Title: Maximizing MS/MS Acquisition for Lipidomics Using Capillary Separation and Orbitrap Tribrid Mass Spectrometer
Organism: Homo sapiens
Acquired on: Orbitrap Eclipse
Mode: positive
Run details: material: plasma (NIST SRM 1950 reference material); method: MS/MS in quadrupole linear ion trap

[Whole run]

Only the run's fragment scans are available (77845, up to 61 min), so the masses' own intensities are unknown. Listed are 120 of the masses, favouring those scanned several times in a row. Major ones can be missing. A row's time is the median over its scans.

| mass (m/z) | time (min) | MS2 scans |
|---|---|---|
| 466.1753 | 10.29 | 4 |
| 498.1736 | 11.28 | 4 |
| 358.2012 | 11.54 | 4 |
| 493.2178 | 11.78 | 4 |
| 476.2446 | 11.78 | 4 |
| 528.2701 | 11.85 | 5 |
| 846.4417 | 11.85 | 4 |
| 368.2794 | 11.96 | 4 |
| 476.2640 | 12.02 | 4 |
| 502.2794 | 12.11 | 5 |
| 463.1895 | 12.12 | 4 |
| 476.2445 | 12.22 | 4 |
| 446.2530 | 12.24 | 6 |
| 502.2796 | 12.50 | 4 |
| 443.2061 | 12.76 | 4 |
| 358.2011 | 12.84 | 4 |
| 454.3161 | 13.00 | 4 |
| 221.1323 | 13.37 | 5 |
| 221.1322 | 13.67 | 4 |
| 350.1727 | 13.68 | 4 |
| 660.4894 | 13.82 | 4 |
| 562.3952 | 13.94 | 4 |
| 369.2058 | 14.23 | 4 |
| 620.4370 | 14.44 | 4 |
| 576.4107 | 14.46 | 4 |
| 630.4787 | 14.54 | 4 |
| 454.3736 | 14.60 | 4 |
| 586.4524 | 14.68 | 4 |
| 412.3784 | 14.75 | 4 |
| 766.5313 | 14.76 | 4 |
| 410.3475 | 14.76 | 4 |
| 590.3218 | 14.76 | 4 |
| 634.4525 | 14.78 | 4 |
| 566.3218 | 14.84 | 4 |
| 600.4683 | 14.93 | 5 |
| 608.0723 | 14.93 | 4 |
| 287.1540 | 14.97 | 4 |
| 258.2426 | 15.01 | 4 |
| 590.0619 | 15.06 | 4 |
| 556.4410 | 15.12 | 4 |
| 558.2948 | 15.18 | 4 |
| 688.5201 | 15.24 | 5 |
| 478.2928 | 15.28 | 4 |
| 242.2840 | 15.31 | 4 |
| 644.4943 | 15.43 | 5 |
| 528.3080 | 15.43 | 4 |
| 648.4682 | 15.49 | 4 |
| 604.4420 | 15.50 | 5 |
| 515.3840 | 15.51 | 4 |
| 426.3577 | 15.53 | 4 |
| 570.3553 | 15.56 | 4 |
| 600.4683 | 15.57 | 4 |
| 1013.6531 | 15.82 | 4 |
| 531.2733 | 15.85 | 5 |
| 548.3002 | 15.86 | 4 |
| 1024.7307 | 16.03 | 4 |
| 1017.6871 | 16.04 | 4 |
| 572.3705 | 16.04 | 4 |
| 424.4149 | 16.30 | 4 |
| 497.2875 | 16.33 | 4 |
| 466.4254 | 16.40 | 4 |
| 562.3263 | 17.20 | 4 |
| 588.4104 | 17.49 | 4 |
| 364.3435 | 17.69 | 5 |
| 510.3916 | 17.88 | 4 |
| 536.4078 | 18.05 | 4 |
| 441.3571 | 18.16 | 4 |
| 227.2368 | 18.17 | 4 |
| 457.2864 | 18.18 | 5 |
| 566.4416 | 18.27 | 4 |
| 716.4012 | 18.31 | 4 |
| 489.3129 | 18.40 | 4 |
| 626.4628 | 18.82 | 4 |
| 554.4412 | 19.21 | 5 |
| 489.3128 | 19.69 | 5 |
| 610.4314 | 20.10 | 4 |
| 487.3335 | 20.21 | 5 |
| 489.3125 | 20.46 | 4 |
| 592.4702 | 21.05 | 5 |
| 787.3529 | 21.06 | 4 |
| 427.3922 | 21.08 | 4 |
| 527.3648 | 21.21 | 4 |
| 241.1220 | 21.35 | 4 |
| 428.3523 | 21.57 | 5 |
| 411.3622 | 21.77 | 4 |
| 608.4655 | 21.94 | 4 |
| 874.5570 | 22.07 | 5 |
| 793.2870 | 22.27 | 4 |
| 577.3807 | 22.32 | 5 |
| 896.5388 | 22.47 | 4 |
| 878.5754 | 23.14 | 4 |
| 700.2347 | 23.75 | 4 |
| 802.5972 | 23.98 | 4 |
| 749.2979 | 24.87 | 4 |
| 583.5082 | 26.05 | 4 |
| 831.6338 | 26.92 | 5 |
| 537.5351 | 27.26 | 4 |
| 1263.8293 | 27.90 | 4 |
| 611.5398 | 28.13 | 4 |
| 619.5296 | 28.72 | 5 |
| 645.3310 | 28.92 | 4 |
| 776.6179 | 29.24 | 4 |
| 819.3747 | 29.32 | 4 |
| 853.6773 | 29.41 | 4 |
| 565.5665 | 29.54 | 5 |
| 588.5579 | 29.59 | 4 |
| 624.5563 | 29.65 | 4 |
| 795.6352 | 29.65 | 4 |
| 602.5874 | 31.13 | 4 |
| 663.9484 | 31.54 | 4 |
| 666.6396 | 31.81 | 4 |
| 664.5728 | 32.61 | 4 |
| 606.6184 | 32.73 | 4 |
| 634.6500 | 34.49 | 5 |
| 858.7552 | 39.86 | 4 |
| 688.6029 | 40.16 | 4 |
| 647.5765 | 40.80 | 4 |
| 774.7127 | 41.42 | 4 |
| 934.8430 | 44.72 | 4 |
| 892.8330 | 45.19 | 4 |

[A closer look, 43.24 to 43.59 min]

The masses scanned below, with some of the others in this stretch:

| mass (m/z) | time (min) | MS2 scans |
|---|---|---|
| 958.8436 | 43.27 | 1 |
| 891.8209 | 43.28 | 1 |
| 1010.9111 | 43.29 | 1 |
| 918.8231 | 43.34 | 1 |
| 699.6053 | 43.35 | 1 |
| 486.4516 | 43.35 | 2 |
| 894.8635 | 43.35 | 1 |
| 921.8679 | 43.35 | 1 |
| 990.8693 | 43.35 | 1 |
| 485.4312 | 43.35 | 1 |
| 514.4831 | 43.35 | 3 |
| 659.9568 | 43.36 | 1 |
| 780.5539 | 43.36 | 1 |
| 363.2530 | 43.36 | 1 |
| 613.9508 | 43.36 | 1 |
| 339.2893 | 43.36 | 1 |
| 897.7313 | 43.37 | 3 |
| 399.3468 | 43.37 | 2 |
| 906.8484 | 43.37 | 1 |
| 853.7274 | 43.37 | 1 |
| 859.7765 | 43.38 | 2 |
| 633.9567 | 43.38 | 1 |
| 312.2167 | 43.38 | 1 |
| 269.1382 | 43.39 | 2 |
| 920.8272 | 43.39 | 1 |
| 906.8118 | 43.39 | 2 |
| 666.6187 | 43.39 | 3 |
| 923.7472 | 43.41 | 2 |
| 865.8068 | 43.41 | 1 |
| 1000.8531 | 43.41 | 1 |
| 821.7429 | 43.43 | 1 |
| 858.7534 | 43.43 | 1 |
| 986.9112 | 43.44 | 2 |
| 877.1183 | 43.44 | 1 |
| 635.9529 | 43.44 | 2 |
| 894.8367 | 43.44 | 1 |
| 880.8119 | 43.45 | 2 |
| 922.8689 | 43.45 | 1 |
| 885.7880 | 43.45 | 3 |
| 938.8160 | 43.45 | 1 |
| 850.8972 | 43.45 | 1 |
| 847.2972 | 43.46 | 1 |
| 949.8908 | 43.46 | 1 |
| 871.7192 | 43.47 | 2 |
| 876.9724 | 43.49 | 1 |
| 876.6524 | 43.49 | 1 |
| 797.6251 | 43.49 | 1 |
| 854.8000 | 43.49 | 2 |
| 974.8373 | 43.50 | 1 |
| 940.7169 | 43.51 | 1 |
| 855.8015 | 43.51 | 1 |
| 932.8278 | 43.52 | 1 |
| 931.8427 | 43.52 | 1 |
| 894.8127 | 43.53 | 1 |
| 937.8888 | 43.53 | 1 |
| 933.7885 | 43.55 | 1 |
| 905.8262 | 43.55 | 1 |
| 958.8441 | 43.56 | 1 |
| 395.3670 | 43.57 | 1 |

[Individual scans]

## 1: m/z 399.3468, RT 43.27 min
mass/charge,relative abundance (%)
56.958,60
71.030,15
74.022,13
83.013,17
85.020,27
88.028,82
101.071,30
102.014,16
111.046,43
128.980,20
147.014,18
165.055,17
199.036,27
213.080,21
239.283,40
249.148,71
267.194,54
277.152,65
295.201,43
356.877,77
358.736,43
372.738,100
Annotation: Tentative composition C24H47O4+. Much of the strong signal is not assigned to this ion.

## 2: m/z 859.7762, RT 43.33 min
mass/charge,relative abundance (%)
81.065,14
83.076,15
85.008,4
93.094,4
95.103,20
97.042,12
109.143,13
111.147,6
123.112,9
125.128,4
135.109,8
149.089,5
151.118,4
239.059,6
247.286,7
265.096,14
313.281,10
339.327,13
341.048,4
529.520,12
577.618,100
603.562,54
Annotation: Composition C55H103O6+; not identified further. This scan alone may not settle the call.

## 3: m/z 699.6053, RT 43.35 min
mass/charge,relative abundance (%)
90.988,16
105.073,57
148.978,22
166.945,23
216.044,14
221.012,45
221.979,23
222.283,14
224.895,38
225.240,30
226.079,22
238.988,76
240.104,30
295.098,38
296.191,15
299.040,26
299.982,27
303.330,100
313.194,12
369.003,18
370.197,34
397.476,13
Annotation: Tentative composition C47H80NaO2+. This ion alone may not settle the call. Much of the strong signal is not assigned to this ion.

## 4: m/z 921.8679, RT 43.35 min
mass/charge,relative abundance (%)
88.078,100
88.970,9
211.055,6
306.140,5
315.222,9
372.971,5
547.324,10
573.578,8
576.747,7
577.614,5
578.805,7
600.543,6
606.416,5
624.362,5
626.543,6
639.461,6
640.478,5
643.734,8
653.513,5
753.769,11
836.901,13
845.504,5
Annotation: Tentative composition C58H114NO6+. The selected precursor is its M+1 isotope peak.

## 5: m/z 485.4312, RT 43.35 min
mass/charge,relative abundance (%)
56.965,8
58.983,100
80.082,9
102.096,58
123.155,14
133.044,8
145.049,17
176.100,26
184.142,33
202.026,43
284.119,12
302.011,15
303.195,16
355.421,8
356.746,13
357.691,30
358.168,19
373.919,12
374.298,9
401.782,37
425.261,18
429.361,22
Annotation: Formula: undetermined. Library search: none.

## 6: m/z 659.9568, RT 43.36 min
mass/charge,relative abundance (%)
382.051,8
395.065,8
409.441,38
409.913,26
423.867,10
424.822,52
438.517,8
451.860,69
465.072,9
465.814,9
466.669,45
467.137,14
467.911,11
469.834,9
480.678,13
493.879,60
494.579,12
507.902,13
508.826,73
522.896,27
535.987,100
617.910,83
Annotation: Likely inorganic or metal-containing ion. (p = 0.65)

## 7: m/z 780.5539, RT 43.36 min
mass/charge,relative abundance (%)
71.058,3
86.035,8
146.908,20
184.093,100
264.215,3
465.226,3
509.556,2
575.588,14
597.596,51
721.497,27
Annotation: Tentative composition C44H79NO8P+.

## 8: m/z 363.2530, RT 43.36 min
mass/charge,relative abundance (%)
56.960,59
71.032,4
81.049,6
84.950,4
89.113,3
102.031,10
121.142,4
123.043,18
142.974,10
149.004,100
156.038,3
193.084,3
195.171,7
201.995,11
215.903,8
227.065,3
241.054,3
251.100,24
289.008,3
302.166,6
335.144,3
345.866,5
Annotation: Tentative composition C22H35O4+. Much of the strong signal is not assigned to this ion.

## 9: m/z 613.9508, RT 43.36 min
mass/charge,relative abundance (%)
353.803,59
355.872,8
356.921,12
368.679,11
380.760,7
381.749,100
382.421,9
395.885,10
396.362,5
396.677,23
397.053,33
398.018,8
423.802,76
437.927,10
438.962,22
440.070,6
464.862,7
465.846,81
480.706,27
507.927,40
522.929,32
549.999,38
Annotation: Likely inorganic or metal-containing ion. (p = 0.65)

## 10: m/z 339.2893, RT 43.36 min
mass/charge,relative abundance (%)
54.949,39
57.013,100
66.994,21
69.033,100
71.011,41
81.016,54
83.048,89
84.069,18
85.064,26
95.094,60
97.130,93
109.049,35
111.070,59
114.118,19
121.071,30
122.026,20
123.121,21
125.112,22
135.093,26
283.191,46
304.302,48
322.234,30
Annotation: Tentative composition C21H39O3+. Much of the strong signal is not assigned to this ion.

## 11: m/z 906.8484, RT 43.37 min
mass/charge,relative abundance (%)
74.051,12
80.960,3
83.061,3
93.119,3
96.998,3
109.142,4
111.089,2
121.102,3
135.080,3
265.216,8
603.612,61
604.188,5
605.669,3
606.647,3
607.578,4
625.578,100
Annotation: Composition C57H112NO6+; not identified further.

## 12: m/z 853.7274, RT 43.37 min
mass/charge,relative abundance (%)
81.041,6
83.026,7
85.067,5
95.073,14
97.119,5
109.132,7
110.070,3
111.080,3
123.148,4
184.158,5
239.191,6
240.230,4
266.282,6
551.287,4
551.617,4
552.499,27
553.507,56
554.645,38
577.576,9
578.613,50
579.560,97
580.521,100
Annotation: Tentative composition C53H98NaO6+. This ion alone may not settle the call.

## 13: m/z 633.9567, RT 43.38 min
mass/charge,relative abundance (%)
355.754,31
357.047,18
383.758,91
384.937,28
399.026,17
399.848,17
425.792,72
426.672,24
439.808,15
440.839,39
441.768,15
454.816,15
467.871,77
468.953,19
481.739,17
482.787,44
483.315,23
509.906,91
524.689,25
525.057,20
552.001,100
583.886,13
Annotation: Likely inorganic or metal-containing ion. (p = 0.65)

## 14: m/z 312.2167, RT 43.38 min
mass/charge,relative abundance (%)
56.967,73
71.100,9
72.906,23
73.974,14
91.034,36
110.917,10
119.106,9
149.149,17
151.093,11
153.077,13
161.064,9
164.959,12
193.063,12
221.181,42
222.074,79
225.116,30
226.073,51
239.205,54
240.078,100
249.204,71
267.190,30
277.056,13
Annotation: Tentative composition C17H30NO4+. Much of the strong signal is not assigned to this ion.

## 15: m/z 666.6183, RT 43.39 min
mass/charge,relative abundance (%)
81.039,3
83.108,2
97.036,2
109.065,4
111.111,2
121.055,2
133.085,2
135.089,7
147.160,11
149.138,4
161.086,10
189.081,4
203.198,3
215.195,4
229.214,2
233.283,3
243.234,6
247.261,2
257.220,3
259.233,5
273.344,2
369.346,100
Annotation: Composition C45H80NO2+; not identified further. Much of the strong signal is not assigned to this ion.

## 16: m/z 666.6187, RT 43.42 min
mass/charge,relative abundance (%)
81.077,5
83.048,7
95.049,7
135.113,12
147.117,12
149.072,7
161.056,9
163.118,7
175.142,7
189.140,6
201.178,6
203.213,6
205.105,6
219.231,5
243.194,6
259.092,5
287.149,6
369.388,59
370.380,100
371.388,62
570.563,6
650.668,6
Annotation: C45H80NO2+; most likely C45H76O2 as [M+NH4]+. No structure assigned. (p = 0.74). Class: Steroids and steroid derivatives.
Structure candidates for C45H76O2 [M+NH4]+, most likely first:
- CCCCCCCCCC=CCCCCCC(=O)OC1CCC2(C)C(=CCC3C2CCC2(C)C(C(C)C=CC(C)C(C)C)CCC32)C1 13%
- CCC=CCC=CCCCCCCCCCC(=O)OC1CCC2(C)C(=CCC3C2CCC2(C)C(C(C)CCC(C)C(C)C)CCC32)C1 11%
- CCCCCC=CCC=CCC=CCCCCC(=O)OC1CCC2(C)C(CCC3C2CCC2(C)C(C(C)CCCC(C)C)CCC32)C1 7%
- none of these 69%
Annotated peaks:
- 371.388 = C24H51O2+
- 147.117 = C11H15+
- 95.049 = C6H7O+
- 83.048 = C5H7O+

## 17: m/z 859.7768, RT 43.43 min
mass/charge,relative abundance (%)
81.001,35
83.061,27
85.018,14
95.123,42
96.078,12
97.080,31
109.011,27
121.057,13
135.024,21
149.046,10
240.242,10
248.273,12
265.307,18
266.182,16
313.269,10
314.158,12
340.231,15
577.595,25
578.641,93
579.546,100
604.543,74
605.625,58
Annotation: Composition C55H103O6+; not identified further. This scan alone may not settle the call. Much of the strong signal is not assigned to this ion.

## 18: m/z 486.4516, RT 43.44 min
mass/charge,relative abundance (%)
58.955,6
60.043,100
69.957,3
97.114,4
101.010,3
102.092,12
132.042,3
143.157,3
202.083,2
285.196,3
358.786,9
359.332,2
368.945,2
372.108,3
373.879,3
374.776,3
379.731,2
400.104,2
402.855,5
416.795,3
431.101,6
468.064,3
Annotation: Tentative composition C29H60NO4+.

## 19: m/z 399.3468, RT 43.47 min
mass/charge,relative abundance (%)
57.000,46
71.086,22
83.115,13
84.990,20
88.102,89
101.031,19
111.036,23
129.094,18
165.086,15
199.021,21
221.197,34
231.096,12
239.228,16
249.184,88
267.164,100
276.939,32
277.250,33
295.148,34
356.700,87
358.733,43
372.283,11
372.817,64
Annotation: Tentative composition C24H47O4+. Much of the strong signal is not assigned to this ion.

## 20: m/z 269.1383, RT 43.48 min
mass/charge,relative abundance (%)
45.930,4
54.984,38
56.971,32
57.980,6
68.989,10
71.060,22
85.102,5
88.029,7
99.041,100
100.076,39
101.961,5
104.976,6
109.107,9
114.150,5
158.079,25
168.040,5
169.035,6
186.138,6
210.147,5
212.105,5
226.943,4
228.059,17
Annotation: Formula: undetermined. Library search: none.

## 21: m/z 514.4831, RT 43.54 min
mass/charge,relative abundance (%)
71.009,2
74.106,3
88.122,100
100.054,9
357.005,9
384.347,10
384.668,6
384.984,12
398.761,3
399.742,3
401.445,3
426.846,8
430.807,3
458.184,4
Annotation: Tentative composition C31H64NO4+. Much of the strong signal is not assigned to this ion.

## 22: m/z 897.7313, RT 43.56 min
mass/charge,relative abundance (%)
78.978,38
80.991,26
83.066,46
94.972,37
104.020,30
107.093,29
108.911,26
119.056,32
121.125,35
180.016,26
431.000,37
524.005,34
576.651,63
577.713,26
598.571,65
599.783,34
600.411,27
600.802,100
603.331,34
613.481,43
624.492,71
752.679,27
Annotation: Tentative composition C55H102KO6+. This ion alone may not settle the call.

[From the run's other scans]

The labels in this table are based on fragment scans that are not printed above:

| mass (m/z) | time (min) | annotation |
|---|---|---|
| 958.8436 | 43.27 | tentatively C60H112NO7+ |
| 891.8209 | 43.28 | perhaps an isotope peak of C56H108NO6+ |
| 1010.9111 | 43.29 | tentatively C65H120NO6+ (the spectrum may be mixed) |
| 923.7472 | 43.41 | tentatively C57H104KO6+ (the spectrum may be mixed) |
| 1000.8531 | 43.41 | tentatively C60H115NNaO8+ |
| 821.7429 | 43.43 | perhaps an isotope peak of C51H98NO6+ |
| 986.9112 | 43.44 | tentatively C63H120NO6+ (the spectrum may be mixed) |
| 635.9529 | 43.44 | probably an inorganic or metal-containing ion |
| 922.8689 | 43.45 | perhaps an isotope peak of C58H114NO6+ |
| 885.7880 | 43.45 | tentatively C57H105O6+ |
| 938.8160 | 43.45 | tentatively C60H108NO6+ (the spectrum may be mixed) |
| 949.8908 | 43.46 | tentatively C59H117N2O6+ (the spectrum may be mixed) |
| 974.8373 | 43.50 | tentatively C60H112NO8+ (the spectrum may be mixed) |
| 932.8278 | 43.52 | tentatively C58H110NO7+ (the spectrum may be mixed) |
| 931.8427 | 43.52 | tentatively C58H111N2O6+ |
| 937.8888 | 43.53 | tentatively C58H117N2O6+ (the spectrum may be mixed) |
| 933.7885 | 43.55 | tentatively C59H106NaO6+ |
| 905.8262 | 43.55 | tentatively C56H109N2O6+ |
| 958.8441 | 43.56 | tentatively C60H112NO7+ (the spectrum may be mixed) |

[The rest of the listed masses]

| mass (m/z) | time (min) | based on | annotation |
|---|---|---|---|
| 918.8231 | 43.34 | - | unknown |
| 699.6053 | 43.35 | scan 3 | tentatively C47H80NaO2+ (the spectrum may be mixed) |
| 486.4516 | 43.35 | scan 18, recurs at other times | tentatively C29H60NO4+ (perhaps background, or a peak's tail) |
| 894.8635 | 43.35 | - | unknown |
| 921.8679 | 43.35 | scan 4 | perhaps an isotope peak of C58H114NO6+ |
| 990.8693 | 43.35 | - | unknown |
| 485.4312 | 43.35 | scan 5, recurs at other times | unknown (perhaps background, or a peak's tail) |
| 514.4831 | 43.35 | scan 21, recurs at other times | tentatively C31H64NO4+ (the spectrum may be mixed) (perhaps background, or a peak's tail) |
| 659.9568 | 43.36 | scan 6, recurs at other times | probably an inorganic or metal-containing ion (perhaps background, or a peak's tail) |
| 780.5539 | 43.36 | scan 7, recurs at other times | tentatively C44H79NO8P+ (perhaps background, or a peak's tail) |
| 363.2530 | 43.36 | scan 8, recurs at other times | tentatively C22H35O4+ (the spectrum may be mixed) (perhaps background, or a peak's tail) |
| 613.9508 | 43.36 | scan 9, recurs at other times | probably an inorganic or metal-containing ion (perhaps background, or a peak's tail) |
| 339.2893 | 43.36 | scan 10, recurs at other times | tentatively C21H39O3+ (the spectrum may be mixed) (perhaps background, or a peak's tail) |
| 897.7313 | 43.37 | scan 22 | tentatively C55H102KO6+ |
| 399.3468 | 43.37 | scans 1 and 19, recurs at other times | tentatively C24H47O4+ (the spectrum may be mixed) (perhaps background, or a peak's tail) |
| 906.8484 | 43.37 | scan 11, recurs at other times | probably C57H112NO6+ (perhaps background, or a peak's tail) |
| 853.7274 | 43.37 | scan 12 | tentatively C53H98NaO6+ |
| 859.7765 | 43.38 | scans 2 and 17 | probably C55H103O6+ |
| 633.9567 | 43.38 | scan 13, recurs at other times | probably an inorganic or metal-containing ion (perhaps background, or a peak's tail) |
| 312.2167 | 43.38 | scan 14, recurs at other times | tentatively C17H30NO4+ (the spectrum may be mixed) (perhaps background, or a peak's tail) |
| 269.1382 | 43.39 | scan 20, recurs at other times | unknown (perhaps background, or a peak's tail) |
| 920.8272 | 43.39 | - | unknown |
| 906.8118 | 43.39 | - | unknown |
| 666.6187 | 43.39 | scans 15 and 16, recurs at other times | probably C45H76O2 [M+NH4]+ (perhaps background, or a peak's tail) |
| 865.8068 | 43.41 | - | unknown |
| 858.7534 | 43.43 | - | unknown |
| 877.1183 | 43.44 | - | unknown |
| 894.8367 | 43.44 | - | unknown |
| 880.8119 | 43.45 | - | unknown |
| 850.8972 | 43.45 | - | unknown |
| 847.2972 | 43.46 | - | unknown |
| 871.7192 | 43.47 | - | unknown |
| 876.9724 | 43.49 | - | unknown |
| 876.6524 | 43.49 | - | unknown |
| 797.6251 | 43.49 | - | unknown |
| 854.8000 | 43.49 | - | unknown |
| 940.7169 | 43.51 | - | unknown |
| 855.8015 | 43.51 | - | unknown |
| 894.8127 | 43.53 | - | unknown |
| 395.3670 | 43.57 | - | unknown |